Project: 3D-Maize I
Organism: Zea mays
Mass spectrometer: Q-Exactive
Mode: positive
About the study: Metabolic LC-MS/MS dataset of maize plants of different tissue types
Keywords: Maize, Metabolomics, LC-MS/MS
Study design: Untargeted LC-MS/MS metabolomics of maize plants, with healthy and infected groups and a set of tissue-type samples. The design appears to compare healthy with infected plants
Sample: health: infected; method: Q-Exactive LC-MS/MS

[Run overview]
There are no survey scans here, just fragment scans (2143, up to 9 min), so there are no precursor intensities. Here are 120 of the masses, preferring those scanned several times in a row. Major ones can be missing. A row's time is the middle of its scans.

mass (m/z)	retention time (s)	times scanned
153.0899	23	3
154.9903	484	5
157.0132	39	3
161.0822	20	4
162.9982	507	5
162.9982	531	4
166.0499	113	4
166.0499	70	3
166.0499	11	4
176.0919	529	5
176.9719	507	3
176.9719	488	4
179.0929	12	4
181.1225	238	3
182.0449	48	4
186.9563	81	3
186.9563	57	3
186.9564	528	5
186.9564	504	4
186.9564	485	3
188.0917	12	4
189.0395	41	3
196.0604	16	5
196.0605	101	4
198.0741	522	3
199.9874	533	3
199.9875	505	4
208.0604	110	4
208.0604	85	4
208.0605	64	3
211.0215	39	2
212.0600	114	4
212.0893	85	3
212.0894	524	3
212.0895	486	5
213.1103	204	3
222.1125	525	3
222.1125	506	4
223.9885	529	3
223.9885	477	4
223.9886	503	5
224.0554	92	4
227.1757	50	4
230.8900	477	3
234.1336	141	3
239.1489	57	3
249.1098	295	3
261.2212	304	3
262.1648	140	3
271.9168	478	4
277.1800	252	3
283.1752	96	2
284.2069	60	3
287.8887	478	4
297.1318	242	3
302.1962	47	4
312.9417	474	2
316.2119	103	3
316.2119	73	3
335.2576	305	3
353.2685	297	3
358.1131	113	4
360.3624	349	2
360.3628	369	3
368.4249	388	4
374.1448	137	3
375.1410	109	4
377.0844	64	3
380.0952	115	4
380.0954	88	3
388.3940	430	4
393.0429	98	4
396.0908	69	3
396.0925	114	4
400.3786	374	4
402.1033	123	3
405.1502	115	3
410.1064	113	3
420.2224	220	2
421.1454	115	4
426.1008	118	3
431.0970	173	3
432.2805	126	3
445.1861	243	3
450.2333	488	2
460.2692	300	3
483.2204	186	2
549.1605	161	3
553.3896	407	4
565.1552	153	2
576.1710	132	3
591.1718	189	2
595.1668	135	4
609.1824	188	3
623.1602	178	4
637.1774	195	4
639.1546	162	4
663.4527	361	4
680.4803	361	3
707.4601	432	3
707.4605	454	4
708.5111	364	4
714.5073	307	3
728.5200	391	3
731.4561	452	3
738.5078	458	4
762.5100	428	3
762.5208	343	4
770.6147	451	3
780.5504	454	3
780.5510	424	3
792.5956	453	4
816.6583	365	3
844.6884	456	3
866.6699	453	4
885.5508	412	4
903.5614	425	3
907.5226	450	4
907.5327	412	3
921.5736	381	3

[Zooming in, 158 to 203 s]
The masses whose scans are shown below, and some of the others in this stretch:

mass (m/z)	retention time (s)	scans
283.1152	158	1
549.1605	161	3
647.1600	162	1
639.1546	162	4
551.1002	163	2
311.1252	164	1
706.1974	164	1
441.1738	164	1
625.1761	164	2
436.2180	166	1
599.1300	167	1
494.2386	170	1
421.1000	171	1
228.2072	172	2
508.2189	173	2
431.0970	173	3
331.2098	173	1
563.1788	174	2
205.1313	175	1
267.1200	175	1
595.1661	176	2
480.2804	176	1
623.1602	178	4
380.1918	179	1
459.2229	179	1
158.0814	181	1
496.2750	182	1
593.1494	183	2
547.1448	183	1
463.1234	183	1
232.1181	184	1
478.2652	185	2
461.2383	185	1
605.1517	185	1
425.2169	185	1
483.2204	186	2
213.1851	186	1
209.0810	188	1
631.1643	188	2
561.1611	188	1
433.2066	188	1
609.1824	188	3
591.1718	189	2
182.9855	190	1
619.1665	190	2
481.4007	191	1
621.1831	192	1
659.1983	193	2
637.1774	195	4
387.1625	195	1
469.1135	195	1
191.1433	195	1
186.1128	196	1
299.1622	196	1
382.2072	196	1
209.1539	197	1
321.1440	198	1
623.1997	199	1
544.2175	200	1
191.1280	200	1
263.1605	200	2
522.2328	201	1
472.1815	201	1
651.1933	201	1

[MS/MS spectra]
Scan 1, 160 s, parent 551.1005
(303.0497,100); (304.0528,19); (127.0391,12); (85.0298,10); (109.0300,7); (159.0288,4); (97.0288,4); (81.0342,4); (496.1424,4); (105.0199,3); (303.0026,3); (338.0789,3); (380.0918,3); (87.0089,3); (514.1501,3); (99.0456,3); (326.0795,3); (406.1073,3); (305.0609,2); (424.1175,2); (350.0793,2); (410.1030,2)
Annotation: Likely formula C24H22O15 ([M+H]+, ion C24H23O15+). Estimated probability 0.95. Class: Flavonoids.
Peak formulas, by exact mass:
  303.0497: C15H11O7+
  159.0288: C6H7O5+
  127.0391: C6H7O3+
  97.0288: C5H5O2+
  81.0342: C5H5O+

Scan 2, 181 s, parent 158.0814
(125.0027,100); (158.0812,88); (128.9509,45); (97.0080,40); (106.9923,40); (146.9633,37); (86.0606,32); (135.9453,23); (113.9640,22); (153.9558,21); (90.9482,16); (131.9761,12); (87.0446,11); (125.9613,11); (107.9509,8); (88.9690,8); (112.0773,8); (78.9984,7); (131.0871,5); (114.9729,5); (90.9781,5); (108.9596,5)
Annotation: Ion formula C7H12NO3+; adduct and structure open. This ion alone may not settle the call. Some main peaks are unassigned, so the spectrum may be mixed.

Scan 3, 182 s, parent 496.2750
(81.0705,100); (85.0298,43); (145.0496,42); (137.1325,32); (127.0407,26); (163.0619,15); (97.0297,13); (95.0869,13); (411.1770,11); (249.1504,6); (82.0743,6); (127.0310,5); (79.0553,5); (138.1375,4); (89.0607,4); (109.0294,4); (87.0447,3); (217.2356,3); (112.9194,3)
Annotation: Best ion formula, uncertain: C22H42NO11+. This ion alone may not settle the call. Estimated probability 0.88.
Peak formulas, by exact mass:
  145.0496: C6H9O4+
  137.1325: C10H17+
  89.0607: C4H9O2+
  81.0705: C6H9+
  79.0553: C6H7+

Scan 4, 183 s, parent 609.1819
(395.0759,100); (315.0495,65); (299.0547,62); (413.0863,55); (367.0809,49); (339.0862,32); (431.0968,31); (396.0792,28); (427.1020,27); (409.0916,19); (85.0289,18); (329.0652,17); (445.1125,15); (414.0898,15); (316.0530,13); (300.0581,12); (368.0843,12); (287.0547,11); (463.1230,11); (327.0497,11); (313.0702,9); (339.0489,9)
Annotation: Ion formula C28H33O15+; adduct and structure open. Estimated probability 0.99. Class: Flavonoids.
Peak formulas, by exact mass:
  463.1230: C22H23O11+
  445.1125: C22H21O10+
  431.0968: C21H19O10+
  427.1020: C22H19O9+
  413.0863: C21H17O9+
  367.0809: C20H15O7+
  339.0862: C19H15O6+
  327.0497: C17H11O7+
  299.0547: C16H11O6+
  287.0547: C15H11O6+
  85.0289: C4H5O2+

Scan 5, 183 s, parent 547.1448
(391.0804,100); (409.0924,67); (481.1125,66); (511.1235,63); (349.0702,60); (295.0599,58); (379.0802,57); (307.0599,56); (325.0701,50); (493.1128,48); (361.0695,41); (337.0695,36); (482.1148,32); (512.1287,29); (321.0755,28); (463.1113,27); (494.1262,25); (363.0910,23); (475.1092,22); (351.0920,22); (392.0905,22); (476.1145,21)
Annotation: Ion formula C26H27O13+; adduct and structure open.

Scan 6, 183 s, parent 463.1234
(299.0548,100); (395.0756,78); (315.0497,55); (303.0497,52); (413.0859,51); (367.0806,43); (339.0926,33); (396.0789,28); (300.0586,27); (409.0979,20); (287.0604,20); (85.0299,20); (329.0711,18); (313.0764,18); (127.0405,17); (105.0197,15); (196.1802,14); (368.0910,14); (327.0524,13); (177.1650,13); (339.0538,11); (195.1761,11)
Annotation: Ion formula C22H23O11+; adduct and structure open.

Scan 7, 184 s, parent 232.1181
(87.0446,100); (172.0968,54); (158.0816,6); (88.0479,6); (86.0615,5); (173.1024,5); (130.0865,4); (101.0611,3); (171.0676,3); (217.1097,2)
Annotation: [M+H]+ of C10H17NO5; best candidate, uncertain: 2-[acetyl(2-acetyloxyethyl)amino]ethyl acetate, CC(=O)OCCN(CCOC(C)=O)C(C)=O. Estimated probability 0.52. Class: Carboxylic acids and derivatives.
Candidates for C10H17NO5 [M+H]+, with the chance of each:
  2-[acetyl(2-acetyloxyethyl)amino]ethyl acetate, CC(=O)OCCN(CCOC(C)=O)C(C)=O, p=52%
  something else, p=48%
Peak formulas, by exact mass:
  172.0968: C8H14NO3+
  158.0816: C7H12NO3+
  87.0446: C4H7O2+

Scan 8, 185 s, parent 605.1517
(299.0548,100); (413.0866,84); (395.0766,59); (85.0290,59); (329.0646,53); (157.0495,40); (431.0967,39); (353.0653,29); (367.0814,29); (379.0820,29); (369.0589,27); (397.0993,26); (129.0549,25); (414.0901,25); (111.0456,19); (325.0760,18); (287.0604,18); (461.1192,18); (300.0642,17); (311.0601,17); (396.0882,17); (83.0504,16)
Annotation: Likely formula C28H28O15 ([M+H]+, ion C28H29O15+). Estimated probability 0.78. Class: Flavonoids.
Peak formulas, by exact mass:
  413.0866: C21H17O9+
  397.0993: C14H21O13+
  395.0766: C21H15O8+
  379.0820: C21H15O7+
  367.0814: C20H15O7+
  353.0653: C19H13O7+
  300.0642: C16H12O6+•
  299.0548: C16H11O6+
  157.0495: C7H9O4+
  129.0549: C6H9O3+
  85.0290: C4H5O2+

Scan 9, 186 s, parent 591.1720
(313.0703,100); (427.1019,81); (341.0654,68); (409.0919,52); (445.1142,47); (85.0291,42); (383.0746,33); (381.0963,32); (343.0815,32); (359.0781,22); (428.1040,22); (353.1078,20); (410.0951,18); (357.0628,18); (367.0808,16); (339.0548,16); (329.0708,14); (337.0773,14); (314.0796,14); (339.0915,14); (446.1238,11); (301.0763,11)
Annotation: Likely formula C28H30O14 ([M+H]+, ion C28H31O14+). Estimated probability 0.95.
Candidates for C28H30O14 [M+H]+, with the chance of each:
  COc1cc(-c2cc(=O)c3c(O)c(C4OC(C)C(O)C(=O)C4OC4OC(C)C(O)C(O)C4O)c(O)cc3o2)ccc1O (in silico), p=13%
  something else, p=87%
Peak formulas, by exact mass:
  445.1142: C22H21O10+
  427.1019: C22H19O9+
  409.0919: C22H17O8+
  359.0781: C18H15O8+
  353.1078: C13H21O11+
  343.0815: C18H15O7+
  341.0654: C18H13O7+
  337.0773: C12H17O11+
  314.0796: C17H14O6+•
  301.0763: C9H17O11+
  85.0291: C4H5O2+

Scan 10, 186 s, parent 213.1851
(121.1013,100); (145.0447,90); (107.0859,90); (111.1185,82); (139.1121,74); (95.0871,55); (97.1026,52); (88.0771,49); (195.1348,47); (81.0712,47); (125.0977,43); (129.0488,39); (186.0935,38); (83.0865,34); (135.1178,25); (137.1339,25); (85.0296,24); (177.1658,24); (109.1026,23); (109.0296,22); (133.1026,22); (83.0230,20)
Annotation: Ion formula C13H25O2+; adduct and structure open. A better scan would help confirm this.

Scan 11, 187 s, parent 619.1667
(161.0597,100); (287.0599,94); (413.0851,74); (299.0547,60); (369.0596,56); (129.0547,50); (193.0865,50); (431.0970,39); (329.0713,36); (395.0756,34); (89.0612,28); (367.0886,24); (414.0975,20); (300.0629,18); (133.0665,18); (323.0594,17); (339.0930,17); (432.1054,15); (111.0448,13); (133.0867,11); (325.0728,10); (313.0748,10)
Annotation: Best ion formula, uncertain: C29H31O15+. This ion alone may not settle the call. Estimated probability 0.89.
Peak formulas, by exact mass:
  432.1054: C21H20O10+•
  431.0970: C21H19O10+
  367.0886: C13H19O12+
  339.0930: C12H19O11+
  329.0713: C10H17O12+
  300.0629: C16H12O6+•
  299.0547: C16H11O6+
  193.0865: C11H13O3+
  161.0597: C10H9O2+
  133.0867: C6H13O3+
  129.0547: C6H9O3+
  111.0448: C6H7O2+

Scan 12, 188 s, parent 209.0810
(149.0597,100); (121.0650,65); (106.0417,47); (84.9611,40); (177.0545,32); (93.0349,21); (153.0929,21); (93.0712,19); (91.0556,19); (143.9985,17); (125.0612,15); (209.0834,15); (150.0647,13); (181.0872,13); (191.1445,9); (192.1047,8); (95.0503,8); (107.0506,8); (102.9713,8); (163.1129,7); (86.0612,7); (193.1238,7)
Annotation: Ion formula C11H13O4+; adduct and structure open. A better scan would help confirm this. Estimated probability 0.98.
Peak formulas, by exact mass:
  209.0834: C11H13O4+ (precursor)
  181.0872: C10H13O3+
  177.0545: C10H9O3+
  149.0597: C9H9O2+
  121.0650: C8H9O+
  106.0417: C7H6O+•
  95.0503: C6H7O+

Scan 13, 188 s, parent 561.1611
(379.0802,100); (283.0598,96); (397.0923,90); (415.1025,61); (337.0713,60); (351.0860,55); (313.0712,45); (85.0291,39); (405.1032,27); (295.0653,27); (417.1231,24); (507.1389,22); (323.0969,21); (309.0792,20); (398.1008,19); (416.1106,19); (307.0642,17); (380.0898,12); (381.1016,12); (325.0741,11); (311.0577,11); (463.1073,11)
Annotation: Ion formula C27H29O13+; adduct and structure open. Estimated probability 1.00. Class: Flavonoids.
Peak formulas, by exact mass:
  416.1106: C21H20O9+•
  415.1025: C21H19O9+
  405.1032: C16H21O12+
  398.1008: C21H18O8+•
  397.0923: C21H17O8+
  380.0898: C21H16O7+•
  351.0860: C20H15O6+
  337.0713: C19H13O6+
  323.0969: C12H19O10+
  313.0712: C17H13O6+
  85.0291: C4H5O2+

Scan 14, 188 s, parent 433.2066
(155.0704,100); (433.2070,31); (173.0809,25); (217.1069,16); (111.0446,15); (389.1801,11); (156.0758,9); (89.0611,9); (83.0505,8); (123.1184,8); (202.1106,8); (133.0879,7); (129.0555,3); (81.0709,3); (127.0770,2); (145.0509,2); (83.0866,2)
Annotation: Likely formula C20H32O10 ([M+H]+, ion C20H33O10+). A better scan would help confirm this. Estimated probability 0.71.
Candidates for C20H32O10 [M+H]+, with the chance of each:
  1,4,7,14,17,20-hexaoxacyclohexacosane-8,13,21,26-tetrone, O=C1CCCCC(=O)OCCOCCOC(=O)CCCCC(=O)OCCOCCO1, p=21%
  something else, p=79%
Peak formulas, by exact mass:
  433.2070: C20H33O10+ (precursor)
  217.1069: C10H17O5+
  173.0809: C8H13O4+
  155.0704: C8H11O3+
  111.0446: C6H7O2+

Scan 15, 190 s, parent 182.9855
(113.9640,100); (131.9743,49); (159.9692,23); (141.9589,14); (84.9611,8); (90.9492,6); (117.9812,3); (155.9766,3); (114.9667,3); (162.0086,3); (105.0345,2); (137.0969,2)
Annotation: Likely inorganic or metal-containing ion. Estimated probability 0.80.

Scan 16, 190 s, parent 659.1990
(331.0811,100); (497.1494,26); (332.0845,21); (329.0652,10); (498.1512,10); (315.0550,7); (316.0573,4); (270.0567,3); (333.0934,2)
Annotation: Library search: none. Formula candidates: C33H31N4O11+ 0.10.

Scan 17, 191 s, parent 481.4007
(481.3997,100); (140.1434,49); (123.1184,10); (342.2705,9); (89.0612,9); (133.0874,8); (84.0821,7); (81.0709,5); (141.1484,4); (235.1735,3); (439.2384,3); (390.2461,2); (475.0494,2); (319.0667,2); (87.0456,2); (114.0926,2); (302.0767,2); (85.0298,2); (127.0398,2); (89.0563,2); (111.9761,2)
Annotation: Likely formula C28H52N2O4 ([M+H]+, ion C28H53N2O4+). Estimated probability 0.92. Class: Fatty Acyls. A better scan would help confirm this.
Candidates for C28H52N2O4 [M+H]+, with the chance of each:
  Bis(2,2,6,6-tetramethyl-4-piperidyl)sebacate, CC1(C)CC(OC(=O)CCCCCCCCC(=O)OC2CC(C)(C)NC(C)(C)C2)CC(C)(C)N1, p=14%
  CC1(C)CC(OC(=O)C(CCCCCCCC(=O)O)C2CC(C)(C)NC(C)(C)C2)CC(C)(C)N1, p=4%
  bis(2,2,4,6-tetramethylpiperidin-4-yl) decanedioate, CC1CC(C)(OC(=O)CCCCCCCCC(=O)OC2(C)CC(C)NC(C)(C)C2)CC(C)(C)N1, p=3%
  bis(2,2,6,6-tetramethylpiperidin-3-yl) decanedioate, CC1(C)CCC(OC(=O)CCCCCCCCC(=O)OC2CCC(C)(C)NC2(C)C)C(C)(C)N1, p=3%
  something else, p=76%
Peak formulas, by exact mass:
  481.3997: C28H53N2O4+ (precursor)
  140.1434: C9H18N+
  81.0709: C6H9+

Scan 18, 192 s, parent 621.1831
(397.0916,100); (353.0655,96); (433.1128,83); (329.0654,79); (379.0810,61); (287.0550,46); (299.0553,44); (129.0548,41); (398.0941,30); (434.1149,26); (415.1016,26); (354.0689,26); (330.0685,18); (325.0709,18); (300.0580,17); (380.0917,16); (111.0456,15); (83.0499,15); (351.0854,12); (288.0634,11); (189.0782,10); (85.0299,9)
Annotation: Tentatively CC(=O)OC1C(OC2C(c3c(O)cc4oc(-c5ccc(O)cc5)cc(=O)c4c3O)OC(CO)C(O)C2O)OC(C)C(O)C1O or a related isomer (C29H32O15, [M+H]+). Estimated probability 0.50.
Peak formulas, by exact mass:
  433.1128: C21H21O10+
  397.0916: C21H17O8+
  379.0810: C21H15O7+
  353.0655: C19H13O7+
  329.0654: C17H13O7+
  325.0709: C18H13O6+
  299.0553: C16H11O6+
  288.0634: C15H12O6+•
  287.0550: C15H11O6+
  129.0548: C6H9O3+
  83.0499: C5H7O+

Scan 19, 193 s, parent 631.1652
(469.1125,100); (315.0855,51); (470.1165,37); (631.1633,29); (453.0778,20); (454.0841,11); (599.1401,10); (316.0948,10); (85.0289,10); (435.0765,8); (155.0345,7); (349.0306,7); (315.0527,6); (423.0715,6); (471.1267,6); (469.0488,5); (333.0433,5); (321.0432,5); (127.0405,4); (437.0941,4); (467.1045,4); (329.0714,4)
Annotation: Likely formula C28H32O15 ([M+Na]+, ion C28H32NaO15+). A better scan would help confirm this. Estimated probability 0.86.
Peak formulas, by exact mass:
  631.1633: C28H32NaO15+ (precursor)
  599.1401: C27H28NaO14+
  471.1267: C22H24NaO10+
  469.1125: C22H22NaO10+
  467.1045: C17H23O15+
  437.0941: C16H21O14+
  333.0433: C10H14NaO11+
  321.0432: C9H14NaO11+
  315.0855: C15H16NaO6+
  155.0345: C7H7O4+
  85.0289: C4H5O2+

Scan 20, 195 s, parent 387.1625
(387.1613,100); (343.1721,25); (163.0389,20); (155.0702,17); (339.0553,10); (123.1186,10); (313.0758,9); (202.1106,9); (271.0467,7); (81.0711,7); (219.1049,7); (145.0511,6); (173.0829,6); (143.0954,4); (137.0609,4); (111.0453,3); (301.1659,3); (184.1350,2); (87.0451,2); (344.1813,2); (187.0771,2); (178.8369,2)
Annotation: Ion formula C16H28NaO9+; adduct and structure open. This ion alone may not settle the call.

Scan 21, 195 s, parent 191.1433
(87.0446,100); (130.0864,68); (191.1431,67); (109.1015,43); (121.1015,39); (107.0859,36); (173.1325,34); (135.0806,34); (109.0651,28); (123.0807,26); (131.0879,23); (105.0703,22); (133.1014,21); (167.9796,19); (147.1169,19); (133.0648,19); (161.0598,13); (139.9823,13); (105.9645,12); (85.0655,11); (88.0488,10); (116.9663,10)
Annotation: Ion formula C13H19O+; adduct and structure open. Estimated probability 1.00.
Candidates for C13H18O [M+H]+, with the chance of each:
  4-(2,6,6-trimethylcyclohex-2-en-1-ylidene)but-3-en-2-one, CC(=O)C=C=C1C(C)=CCCC1(C)C, p=32%
  4-[(E)-but-2-enylidene]-3,5,5-trimethylcyclohex-2-en-1-one, CC=CC=C1C(C)=CC(=O)CC1(C)C, p=7%
  something else, p=61%
Peak formulas, by exact mass:
  191.1431: C13H19O+ (precursor)
  173.1325: C13H17+
  147.1169: C11H15+
  135.0806: C9H11O+
  133.1014: C10H13+
  133.0648: C9H9O+
  123.0807: C8H11O+
  121.1015: C9H13+
  109.1015: C8H13+
  109.0651: C7H9O+
  107.0859: C8H11+
  105.0703: C8H9+
  85.0655: C5H9O+

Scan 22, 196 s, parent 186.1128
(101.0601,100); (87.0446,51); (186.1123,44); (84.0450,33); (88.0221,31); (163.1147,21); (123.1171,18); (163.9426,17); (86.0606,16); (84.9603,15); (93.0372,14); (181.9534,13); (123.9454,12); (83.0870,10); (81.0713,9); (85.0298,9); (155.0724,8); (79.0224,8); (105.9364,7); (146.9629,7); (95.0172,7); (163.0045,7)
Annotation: Best ion formula, uncertain: C9H16NO3+. Estimated probability 0.78.
Peak formulas, by exact mass:
  186.1123: C9H16NO3+ (precursor)
  101.0601: C5H9O2+
  87.0446: C4H7O2+
  86.0606: C4H8NO+
  84.0450: C4H6NO+

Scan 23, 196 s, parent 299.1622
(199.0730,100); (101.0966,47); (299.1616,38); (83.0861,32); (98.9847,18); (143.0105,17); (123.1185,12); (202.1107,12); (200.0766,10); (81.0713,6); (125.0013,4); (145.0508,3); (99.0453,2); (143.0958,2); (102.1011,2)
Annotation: [M+H]+ of C12H27O6P, probably Bis(2-butoxyethyl) hydrogen phosphate, CCCCOCCOP(=O)(O)OCCOCCCC. Estimated probability 0.77.
Candidates for C12H27O6P [M+H]+, with the chance of each:
  Bis(2-butoxyethyl) hydrogen phosphate, CCCCOCCOP(=O)(O)OCCOCCCC, p=77%
  something else, p=23%
Peak formulas, by exact mass:
  299.1616: C12H28O6P+ (precursor)
  199.0730: C6H16O5P+ (*OP(=O)(O)OCCOCCCC)
  143.0105: C2H8O5P+
  101.0966: C6H13O+ (*CCOCCCC)
  98.9847: H4O4P+
  83.0861: C6H11+

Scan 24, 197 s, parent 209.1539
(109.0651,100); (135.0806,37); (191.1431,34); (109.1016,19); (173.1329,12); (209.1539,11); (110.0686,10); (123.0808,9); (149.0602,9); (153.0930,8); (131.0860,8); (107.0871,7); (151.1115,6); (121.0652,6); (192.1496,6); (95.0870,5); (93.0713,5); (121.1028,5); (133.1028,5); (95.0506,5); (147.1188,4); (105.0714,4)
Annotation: Likely formula C13H20O2 ([M+H]+, ion C13H21O2+). Estimated probability 0.85.
Peak formulas, by exact mass:
  209.1539: C13H21O2+ (precursor)
  191.1431: C13H19O+
  173.1329: C13H17+
  151.1115: C10H15O+
  135.0806: C9H11O+
  131.0860: C10H11+
  123.0808: C8H11O+
  121.0652: C8H9O+
  109.1016: C8H13+
  109.0651: C7H9O+

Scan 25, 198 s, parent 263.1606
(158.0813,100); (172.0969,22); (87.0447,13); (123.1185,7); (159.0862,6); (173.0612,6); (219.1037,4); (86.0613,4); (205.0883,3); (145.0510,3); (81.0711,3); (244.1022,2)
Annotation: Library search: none. Formula candidates: C11H23N2O5+ 0.14. Mass differences fit C3H9NO2 to 172.0969. By mass alone: 158.0813 C7H12NO3+, 87.0447 C4H7O2+.

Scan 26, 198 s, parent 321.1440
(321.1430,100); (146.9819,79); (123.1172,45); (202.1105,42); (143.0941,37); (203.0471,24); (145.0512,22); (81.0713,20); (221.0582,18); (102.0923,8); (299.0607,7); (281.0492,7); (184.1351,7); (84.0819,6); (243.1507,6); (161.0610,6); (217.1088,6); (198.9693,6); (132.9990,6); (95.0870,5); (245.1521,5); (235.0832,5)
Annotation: Comes out with scan 23, and the two masses fit one molecule, C12H27O6P, as [M+H]+ there and [M+Na]+ here. [M+Na]+ of C12H27O6P, probably Bis(2-butoxyethyl) hydrogen phosphate, CCCCOCCOP(=O)(O)OCCOCCCC. Estimated probability 0.74.
Candidates for C12H27O6P [M+Na]+, with the chance of each:
  Bis(2-butoxyethyl) hydrogen phosphate, CCCCOCCOP(=O)(O)OCCOCCCC, p=74%
  something else, p=26%
Peak formulas, by exact mass:
  321.1430: C12H27NaO6P+ (precursor)
  146.9819: C2H5NaO4P+
  123.1172: C9H15+

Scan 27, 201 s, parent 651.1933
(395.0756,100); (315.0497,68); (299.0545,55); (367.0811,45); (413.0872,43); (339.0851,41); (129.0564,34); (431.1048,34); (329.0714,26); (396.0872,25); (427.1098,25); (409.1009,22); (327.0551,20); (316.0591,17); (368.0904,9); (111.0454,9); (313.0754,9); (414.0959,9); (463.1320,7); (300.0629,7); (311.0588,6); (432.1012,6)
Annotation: Likely formula C30H34O16 ([M+H]+, ion C30H35O16+).

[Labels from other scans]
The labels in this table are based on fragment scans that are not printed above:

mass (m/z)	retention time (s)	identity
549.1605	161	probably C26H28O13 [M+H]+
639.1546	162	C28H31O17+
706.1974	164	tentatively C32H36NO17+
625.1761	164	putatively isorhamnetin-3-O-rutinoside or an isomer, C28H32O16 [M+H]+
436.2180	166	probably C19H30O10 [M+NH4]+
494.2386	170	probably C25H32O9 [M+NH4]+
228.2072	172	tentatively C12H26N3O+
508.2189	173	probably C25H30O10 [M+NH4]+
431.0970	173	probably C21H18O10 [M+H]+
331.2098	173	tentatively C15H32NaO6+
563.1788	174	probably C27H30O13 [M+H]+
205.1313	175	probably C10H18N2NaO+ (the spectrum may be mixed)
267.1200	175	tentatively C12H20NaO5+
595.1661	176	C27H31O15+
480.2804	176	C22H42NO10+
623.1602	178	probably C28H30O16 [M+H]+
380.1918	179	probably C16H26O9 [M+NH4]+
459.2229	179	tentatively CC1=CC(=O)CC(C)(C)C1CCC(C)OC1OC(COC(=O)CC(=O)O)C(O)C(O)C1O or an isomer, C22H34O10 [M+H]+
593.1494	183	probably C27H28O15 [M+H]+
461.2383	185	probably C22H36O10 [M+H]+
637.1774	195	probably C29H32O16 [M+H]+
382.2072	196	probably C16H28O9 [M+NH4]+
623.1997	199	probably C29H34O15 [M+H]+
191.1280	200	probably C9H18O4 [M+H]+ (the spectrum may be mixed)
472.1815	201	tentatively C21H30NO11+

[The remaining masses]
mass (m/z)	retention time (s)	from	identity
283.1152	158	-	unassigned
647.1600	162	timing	probably [M+Na]+ of the molecule that gives 625.1761 (putatively isorhamnetin-3-O-rutinoside or an isomer)
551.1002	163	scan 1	probably C24H22O15 [M+H]+
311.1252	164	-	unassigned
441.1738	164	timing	probably [M+Na]+ of the molecule that gives 436.2180 (C19H30O10)
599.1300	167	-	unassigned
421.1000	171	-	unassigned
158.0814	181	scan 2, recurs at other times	probably C7H12NO3+ (the spectrum may be mixed) (perhaps background, or a peak's tail)
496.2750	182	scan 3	tentatively C22H42NO11+
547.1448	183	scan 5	probably C26H27O13+
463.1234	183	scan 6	probably C22H23O11+
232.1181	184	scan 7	tentatively 2-[acetyl(2-acetyloxyethyl)amino]ethyl acetate, C10H17NO5 [M+H]+, usually a lab contaminant
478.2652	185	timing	probably [M+NH4]+ of the molecule that gives 461.2383 (C22H36O10)
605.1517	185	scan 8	probably C28H28O15 [M+H]+
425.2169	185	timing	probably [M+H-2H2O]+ of the molecule that gives 461.2383 (C22H36O10)
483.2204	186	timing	probably [M+Na]+ of the molecule that gives 461.2383 (C22H36O10)
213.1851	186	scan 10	probably C13H25O2+
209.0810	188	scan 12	probably C11H13O4+
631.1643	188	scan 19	probably C28H32O15 [M+Na]+
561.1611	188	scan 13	C27H29O13+
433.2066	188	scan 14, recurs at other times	probably C20H32O10 [M+H]+ (perhaps background, or a peak's tail)
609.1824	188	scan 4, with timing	probably [M+H]+ of the molecule that gives 631.1643 (C28H32O15)
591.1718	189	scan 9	probably C28H30O14 [M+H]+
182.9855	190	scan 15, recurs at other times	probably an inorganic or metal-containing ion (perhaps background, or a peak's tail)
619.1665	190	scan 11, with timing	probably [M+H-H2O]+ of the molecule that gives 637.1774 (C29H32O16)
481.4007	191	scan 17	probably C28H52N2O4 [M+H]+
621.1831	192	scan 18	tentatively CC(=O)OC1C(OC2C(c3c(O)cc4oc(-c5ccc(O)cc5)cc(=O)c4c3O)OC(CO)C(O)C2O)OC(C)C(O)C1O or an isomer, C29H32O15 [M+H]+
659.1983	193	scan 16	unassigned
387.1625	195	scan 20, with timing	probably [M+Na]+ of the molecule that gives 382.2072 (C16H28O9)
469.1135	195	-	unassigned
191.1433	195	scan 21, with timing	probably [M+H-H2O]+ of the molecule that gives 209.1539 (C13H20O2)
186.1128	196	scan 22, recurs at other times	tentatively C9H16NO3+ (perhaps background, or a peak's tail)
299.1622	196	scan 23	likely Bis(2-butoxyethyl) hydrogen phosphate, C12H27O6P [M+H]+, usually a lab contaminant
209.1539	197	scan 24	probably C13H20O2 [M+H]+
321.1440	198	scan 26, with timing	probably [M+Na]+ of the molecule that gives 299.1622 (likely Bis(2-butoxyethyl) hydrogen phosphate), usually a lab contaminant
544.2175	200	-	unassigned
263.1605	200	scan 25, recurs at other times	unassigned (perhaps background, or a peak's tail)
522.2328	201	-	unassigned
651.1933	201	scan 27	probably C30H34O16 [M+H]+

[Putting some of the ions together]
- At 164 s, 2 masses probably come from one molecule, putatively isorhamnetin-3-O-rutinoside or an isomer (C28H32O16): 625.1761 [M+H]+ and 647.1600 [M+Na]+.
- At 166 s, 2 masses probably come from one molecule, C19H30O10: 436.2180 [M+NH4]+ and 441.1738 [M+Na]+.
- At 185 s, 4 masses probably come from one molecule, C22H36O10: 461.2383 [M+H]+, 483.2204 [M+Na]+, 478.2652 [M+NH4]+ and 425.2169 [M+H-2H2O]+.
- At 188 s, 2 masses probably come from one molecule, C28H32O15: 631.1643 [M+Na]+ and 609.1824 [M+H]+.
- At 195 s, 2 masses probably come from one molecule, C29H32O16: 637.1774 [M+H]+ and 619.1665 [M+H-H2O]+.
- At 196 s, 2 masses probably come from one molecule, likely Bis(2-butoxyethyl) hydrogen phosphate (C12H27O6P), usually a lab contaminant: 299.1622 [M+H]+ and 321.1440 [M+Na]+.
- At 196 s, 2 masses probably come from one molecule, C16H28O9: 382.2072 [M+NH4]+ and 387.1625 [M+Na]+.
- At 197 s, 2 masses probably come from one molecule, C13H20O2: 209.1539 [M+H]+ and 191.1433 [M+H-H2O]+.